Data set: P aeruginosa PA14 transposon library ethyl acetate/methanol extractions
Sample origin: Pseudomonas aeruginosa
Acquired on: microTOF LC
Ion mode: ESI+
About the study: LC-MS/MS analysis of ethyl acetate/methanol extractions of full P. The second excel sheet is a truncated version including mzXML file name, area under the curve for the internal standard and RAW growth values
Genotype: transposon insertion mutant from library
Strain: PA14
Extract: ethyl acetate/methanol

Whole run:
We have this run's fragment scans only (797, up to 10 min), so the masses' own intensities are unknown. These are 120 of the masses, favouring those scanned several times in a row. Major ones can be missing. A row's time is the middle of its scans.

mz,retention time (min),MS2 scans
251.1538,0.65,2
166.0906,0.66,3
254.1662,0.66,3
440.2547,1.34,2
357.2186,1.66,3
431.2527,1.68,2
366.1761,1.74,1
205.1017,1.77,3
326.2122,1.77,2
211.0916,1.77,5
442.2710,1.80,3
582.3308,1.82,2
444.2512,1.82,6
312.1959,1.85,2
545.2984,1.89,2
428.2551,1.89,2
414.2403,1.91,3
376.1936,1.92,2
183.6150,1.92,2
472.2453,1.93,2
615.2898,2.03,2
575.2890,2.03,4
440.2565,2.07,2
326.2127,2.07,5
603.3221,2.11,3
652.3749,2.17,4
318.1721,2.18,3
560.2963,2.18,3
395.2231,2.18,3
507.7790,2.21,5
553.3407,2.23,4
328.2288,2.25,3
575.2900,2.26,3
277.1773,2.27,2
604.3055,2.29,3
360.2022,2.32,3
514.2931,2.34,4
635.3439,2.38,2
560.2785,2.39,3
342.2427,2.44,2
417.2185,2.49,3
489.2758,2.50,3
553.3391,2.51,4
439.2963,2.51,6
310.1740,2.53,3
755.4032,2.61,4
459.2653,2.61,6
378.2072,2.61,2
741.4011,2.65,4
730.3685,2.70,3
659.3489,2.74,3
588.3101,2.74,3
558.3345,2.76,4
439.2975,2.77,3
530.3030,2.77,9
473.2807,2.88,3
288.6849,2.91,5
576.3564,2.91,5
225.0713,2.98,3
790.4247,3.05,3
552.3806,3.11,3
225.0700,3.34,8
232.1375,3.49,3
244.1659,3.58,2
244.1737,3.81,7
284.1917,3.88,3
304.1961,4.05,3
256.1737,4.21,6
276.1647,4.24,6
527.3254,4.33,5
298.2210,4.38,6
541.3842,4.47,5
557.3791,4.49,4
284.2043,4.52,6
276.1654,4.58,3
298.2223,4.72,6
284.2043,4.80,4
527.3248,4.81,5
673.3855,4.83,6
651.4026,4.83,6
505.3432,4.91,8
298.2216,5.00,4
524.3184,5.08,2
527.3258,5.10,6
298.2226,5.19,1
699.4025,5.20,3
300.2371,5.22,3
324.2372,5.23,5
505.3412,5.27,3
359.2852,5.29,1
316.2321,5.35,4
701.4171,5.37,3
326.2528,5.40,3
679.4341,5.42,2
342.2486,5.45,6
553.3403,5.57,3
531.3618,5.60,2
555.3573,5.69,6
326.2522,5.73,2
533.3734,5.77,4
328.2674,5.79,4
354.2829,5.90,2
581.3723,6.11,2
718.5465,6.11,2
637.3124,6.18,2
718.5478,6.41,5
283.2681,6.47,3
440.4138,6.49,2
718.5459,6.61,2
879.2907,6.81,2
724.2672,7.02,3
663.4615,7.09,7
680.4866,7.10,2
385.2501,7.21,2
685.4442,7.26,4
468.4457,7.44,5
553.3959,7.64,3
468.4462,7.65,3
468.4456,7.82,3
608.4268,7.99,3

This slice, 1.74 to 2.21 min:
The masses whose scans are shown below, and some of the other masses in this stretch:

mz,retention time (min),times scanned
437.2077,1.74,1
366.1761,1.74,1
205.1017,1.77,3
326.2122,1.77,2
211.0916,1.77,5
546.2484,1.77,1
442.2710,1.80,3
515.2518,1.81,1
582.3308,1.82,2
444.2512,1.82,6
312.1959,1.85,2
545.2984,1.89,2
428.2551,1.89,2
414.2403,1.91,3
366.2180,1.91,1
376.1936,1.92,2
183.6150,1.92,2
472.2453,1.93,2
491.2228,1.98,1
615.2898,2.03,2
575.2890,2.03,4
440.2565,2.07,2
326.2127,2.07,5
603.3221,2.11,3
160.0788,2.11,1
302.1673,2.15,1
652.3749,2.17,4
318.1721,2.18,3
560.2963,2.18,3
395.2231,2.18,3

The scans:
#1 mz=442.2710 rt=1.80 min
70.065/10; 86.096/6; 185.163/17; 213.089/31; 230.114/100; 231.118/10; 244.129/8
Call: C20H36N5O6+; most likely C20H35N5O6 as [M+H]+. No structure assigned. (p = 0.84).
Candidates for C20H35N5O6 [M+H]+, with the chance of each: CCC(C)C(N)C(=O)NC(C(=O)N1CCCC1C(=O)NC(CC(N)=O)C(=O)O)C(C)C (in silico) 0.06 | CC(C)CC(N)C(=O)NC(C(=O)N1CCCC1C(=O)NC(CC(N)=O)C(=O)O)C(C)C (in silico) 0.04 | none of these 0.90
Peaks: 70.065: C4H8N+ | 86.096: C5H12N+ | 230.114: C9H16N3O4+ | 244.129: C10H18N3O4+

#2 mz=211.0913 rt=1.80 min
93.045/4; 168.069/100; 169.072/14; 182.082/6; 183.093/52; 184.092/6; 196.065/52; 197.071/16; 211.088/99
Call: Tentative composition C10H15N2OS+. This ion alone may not settle the call.

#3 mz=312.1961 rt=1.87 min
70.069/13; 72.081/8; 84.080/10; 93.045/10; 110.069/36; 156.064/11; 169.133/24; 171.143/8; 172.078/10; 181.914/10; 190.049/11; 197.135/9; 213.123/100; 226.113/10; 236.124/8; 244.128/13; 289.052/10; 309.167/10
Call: [M+H]+ of C15H25N3O4; a weak lead is Val-pro-pro, CC(C)C(N)C(=O)N1CCCC1C(=O)N1CCCC1C(=O)O or something close to it. A better scan would help confirm this. (p = 0.51).
Peaks: 72.081: C4H10N+ | 84.080: C5H10N+ | 93.045: C5H5N2+ | 110.069: C5H8N3+ | 156.064: C7H10NO3+ | 169.133: C9H17N2O+ | 213.123: C10H17N2O3+ (C5H9NO lost) | 244.128: C10H18N3O4+ (C5H8 lost)

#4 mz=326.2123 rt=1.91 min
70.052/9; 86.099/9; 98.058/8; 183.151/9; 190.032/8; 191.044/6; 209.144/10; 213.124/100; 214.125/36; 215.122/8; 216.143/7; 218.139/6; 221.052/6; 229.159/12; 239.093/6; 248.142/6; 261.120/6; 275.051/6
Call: Tentative composition C21H28NO2+. A better scan would help confirm this. Some main peaks are unassigned, so the spectrum may be mixed.

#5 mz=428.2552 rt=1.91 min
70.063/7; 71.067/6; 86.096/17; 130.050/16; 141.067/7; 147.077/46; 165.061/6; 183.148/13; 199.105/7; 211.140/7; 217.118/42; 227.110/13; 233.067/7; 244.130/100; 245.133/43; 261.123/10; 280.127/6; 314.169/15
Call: C19H34N5O6+; most likely C19H33N5O6 as [M+H]+. No structure assigned. A better scan would help confirm this. (p = 0.81).
Candidates for C19H33N5O6 [M+H]+, with the chance of each: CCC(C)C(NC(=O)C(C)N)C(=O)N1CCCC1C(=O)NC(CCC(N)=O)C(=O)O (in silico) 0.11 | CC(C)CC(NC(=O)C(C)N)C(=O)N1CCCC1C(=O)NC(CCC(N)=O)C(=O)O (in silico) 0.07 | none of these 0.82
Peaks: 86.096: C5H12N+ | 130.050: C5H8NO3+ | 141.067: C6H9N2O2+ | 147.077: C5H11N2O3+ | 199.105: C4H15N4O5+ | 211.140: C6H19N4O4+ | 217.118: C9H17N2O4+ | 233.067: C10H9N4O3+ | 244.130: C10H18N3O4+ | 314.169: C14H24N3O5+

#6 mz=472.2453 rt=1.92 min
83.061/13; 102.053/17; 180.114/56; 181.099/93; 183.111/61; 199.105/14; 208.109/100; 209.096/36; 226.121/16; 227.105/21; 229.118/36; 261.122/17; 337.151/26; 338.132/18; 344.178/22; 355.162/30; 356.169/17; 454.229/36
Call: C20H34N5O8+; most likely C20H33N5O8 as [M+H]+. No structure assigned. A better scan would help confirm this. (p = 0.70).
Peaks: 83.061: C4H7N2+ | 199.105: C4H15N4O5+ | 208.109: C10H14N3O2+ | 209.096: C15H13O+ | 229.118: C10H17N2O4+ | 337.151: C15H21N4O5+ | 355.162: C15H23N4O6+ | 454.229: C20H32N5O7+ (H2O lost)

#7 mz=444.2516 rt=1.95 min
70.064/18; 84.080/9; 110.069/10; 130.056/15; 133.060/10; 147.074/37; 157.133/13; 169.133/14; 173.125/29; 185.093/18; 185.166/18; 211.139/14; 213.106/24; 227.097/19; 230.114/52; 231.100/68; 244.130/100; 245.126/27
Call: C19H34N5O7+; most likely C19H33N5O7 as [M+H]+. No structure assigned. A better scan would help confirm this. (p = 0.81).
Candidates for C19H33N5O7 [M+H]+, with the chance of each: CC(C)C(NC(=O)C1CCCN1C(=O)C(NC(=O)C(N)CCC(N)=O)C(C)O)C(=O)O (in silico) 0.11 | none of these 0.89
Peaks: 70.064: C4H8N+ | 84.080: C5H10N+ | 133.060: C4H9N2O3+ | 157.133: C8H17N2O+ | 169.133: C9H17N2O+ | 185.093: C8H13N2O3+ | 185.166: C10H21N2O+ | 211.139: C6H19N4O4+ | 227.097: C5H15N4O6+ | 230.114: C9H16N3O4+ | 245.126: C9H17N4O4+

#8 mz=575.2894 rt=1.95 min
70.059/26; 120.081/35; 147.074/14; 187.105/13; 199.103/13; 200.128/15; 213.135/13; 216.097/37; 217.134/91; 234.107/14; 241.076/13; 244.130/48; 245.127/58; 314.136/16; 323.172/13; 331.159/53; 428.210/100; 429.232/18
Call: [M+H]+ of C27H38N6O8; a weak lead is NC(=O)CCC(NC(=O)C1CCCN1C(=O)C1CCCN1C(=O)C(N)Cc1ccccc1)C(=O)NC(CO)C(=O)O or something close to it. (p = 0.62). Class: Polypeptides. A better scan would help confirm this.
Peaks: 120.081: C8H10N+ | 199.103: C4H15N4O5+ | 200.128: C10H18NO3+ | 213.135: C9H17N4O2+ | 216.097: C8H14N3O4+ | 217.134: C13H17N2O+ | 234.107: C8H16N3O5+ | 245.127: C14H17N2O2+

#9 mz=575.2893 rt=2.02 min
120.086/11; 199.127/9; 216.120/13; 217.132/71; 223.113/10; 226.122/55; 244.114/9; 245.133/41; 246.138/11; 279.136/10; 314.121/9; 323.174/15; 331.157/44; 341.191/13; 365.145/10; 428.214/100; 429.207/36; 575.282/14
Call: [M+H]+ of C27H38N6O8; a weak lead is NC(=O)CCC(NC(=O)C1CCCN1C(=O)C1CCCN1C(=O)C(N)Cc1ccccc1)C(=O)NC(CO)C(=O)O or something close to it. (p = 0.68). Class: Polypeptides. A better scan would help confirm this.
Peaks: 226.122: C15H16NO+ | 245.133: C19H17+ | 575.282: C27H39N6O8+ (precursor)

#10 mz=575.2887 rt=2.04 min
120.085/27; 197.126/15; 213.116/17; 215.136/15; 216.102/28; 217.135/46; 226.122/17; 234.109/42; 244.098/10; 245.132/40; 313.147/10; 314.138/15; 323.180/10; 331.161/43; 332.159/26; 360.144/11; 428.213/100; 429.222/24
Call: [M+H]+ of C27H38N6O8; a weak lead is NC(=O)CCC(NC(=O)C1CCCN1C(=O)C1CCCN1C(=O)C(N)Cc1ccccc1)C(=O)NC(CO)C(=O)O or something close to it. (p = 0.68). Class: Polypeptides. A better scan would help confirm this.
Peaks: 216.102: C13H14NO2+ | 217.135: C13H17N2O+ | 226.122: C15H16NO+ | 234.109: C8H16N3O5+ | 244.098: C14H14NO3+ | 245.132: C19H17+

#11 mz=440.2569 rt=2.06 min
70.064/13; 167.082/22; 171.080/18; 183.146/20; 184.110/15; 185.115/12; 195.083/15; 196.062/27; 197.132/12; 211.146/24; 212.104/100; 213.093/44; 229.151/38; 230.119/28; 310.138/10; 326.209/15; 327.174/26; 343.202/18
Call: Tentative composition C25H34N3O4+. Possibly formed in the source. (p = 0.57).
Peaks: 70.064: C4H8N+ | 167.082: C8H11N2O2+ | 171.080: C12H11O+ | 196.062: C9H10NO4+ | 197.132: C15H17+ | 212.104: C9H14N3O3+ | 213.093: C14H13O2+ | 230.119: C14H16NO2+ | 343.202: C20H27N2O3+ (C5H7NO lost)

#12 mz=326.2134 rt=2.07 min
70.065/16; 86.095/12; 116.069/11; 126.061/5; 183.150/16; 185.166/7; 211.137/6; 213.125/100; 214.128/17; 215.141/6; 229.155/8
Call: Tentative composition C21H28NO2+. A better scan would help confirm this. Some main peaks are unassigned, so the spectrum may be mixed.

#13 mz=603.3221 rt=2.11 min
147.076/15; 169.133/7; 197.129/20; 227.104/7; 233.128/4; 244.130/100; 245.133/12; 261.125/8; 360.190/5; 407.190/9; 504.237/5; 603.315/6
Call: [M+H]+ of C29H42N6O8; probably CC(C)C(N)C(=O)N1CCCC1C(=O)NC(Cc1ccc(O)cc1)C(=O)N1CCCC1C(=O)NC(CCC(N)=O)C(=O)O or a near isomer. (p = 0.77). Class: Polypeptides.
Peaks: 147.076: C5H11N2O3+ | 169.133: C9H17N2O+ | 197.129: C10H17N2O2+ | 233.128: C13H17N2O2+ | 244.130: C10H18N3O4+ | 504.237: C25H34N3O8+ (C4H9N3 lost) | 603.315: C29H43N6O8+ (precursor)

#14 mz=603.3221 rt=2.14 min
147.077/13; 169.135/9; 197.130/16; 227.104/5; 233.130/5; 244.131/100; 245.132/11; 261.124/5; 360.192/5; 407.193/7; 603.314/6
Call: [M+H]+ of C29H42N6O8; probably CC(C)C(N)C(=O)N1CCCC1C(=O)NC(Cc1ccc(O)cc1)C(=O)N1CCCC1C(=O)NC(CCC(N)=O)C(=O)O or a near isomer. (p = 0.78). Class: Polypeptides.
Peaks: 147.077: C5H11N2O3+ | 169.135: C9H17N2O+ | 197.130: C10H17N2O2+ | 603.314: C29H43N6O8+ (precursor)

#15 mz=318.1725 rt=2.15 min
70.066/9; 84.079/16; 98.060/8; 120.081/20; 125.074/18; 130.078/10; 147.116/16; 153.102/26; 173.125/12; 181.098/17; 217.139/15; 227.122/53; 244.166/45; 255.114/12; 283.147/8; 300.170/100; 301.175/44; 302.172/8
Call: Tentative composition C18H24NO4+. A better scan would help confirm this. Some main peaks are unassigned, so the spectrum may be mixed.

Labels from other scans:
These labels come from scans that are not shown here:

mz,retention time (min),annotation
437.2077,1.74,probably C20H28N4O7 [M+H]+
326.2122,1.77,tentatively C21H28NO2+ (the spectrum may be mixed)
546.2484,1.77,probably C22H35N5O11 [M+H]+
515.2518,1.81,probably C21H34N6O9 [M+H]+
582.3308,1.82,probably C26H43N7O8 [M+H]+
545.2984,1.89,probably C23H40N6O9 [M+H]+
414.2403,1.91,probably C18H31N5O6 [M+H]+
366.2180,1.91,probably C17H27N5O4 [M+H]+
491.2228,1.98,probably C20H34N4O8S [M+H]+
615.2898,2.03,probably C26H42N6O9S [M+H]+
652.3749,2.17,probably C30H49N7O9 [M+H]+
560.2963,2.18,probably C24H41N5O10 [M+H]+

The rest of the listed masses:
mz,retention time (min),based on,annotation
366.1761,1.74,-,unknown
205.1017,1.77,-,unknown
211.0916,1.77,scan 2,tentatively C10H15N2OS+
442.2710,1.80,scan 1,probably C20H35N5O6 [M+H]+
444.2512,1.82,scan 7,probably C19H33N5O7 [M+H]+
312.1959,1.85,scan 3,"tentatively Val-pro-pro or an isomer, C15H25N3O4 [M+H]+"
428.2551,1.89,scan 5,probably C19H33N5O6 [M+H]+
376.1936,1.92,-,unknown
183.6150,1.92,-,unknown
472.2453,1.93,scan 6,probably C20H33N5O8 [M+H]+
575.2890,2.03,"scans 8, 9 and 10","tentatively NC(=O)CCC(NC(=O)C1CCCN1C(=O)C1CCCN1C(=O)C(N)Cc1ccccc1)C(=O)NC(CO)C(=O)O or an isomer, C27H38N6O8 [M+H]+"
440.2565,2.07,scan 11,tentatively C25H34N3O4+
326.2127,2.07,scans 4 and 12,tentatively C21H28NO2+ (the spectrum may be mixed)
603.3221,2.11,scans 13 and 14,"likely CC(C)C(N)C(=O)N1CCCC1C(=O)NC(Cc1ccc(O)cc1)C(=O)N1CCCC1C(=O)NC(CCC(N)=O)C(=O)O or an isomer, C29H42N6O8 [M+H]+"
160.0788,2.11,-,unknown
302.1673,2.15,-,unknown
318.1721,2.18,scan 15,tentatively C18H24NO4+ (the spectrum may be mixed)
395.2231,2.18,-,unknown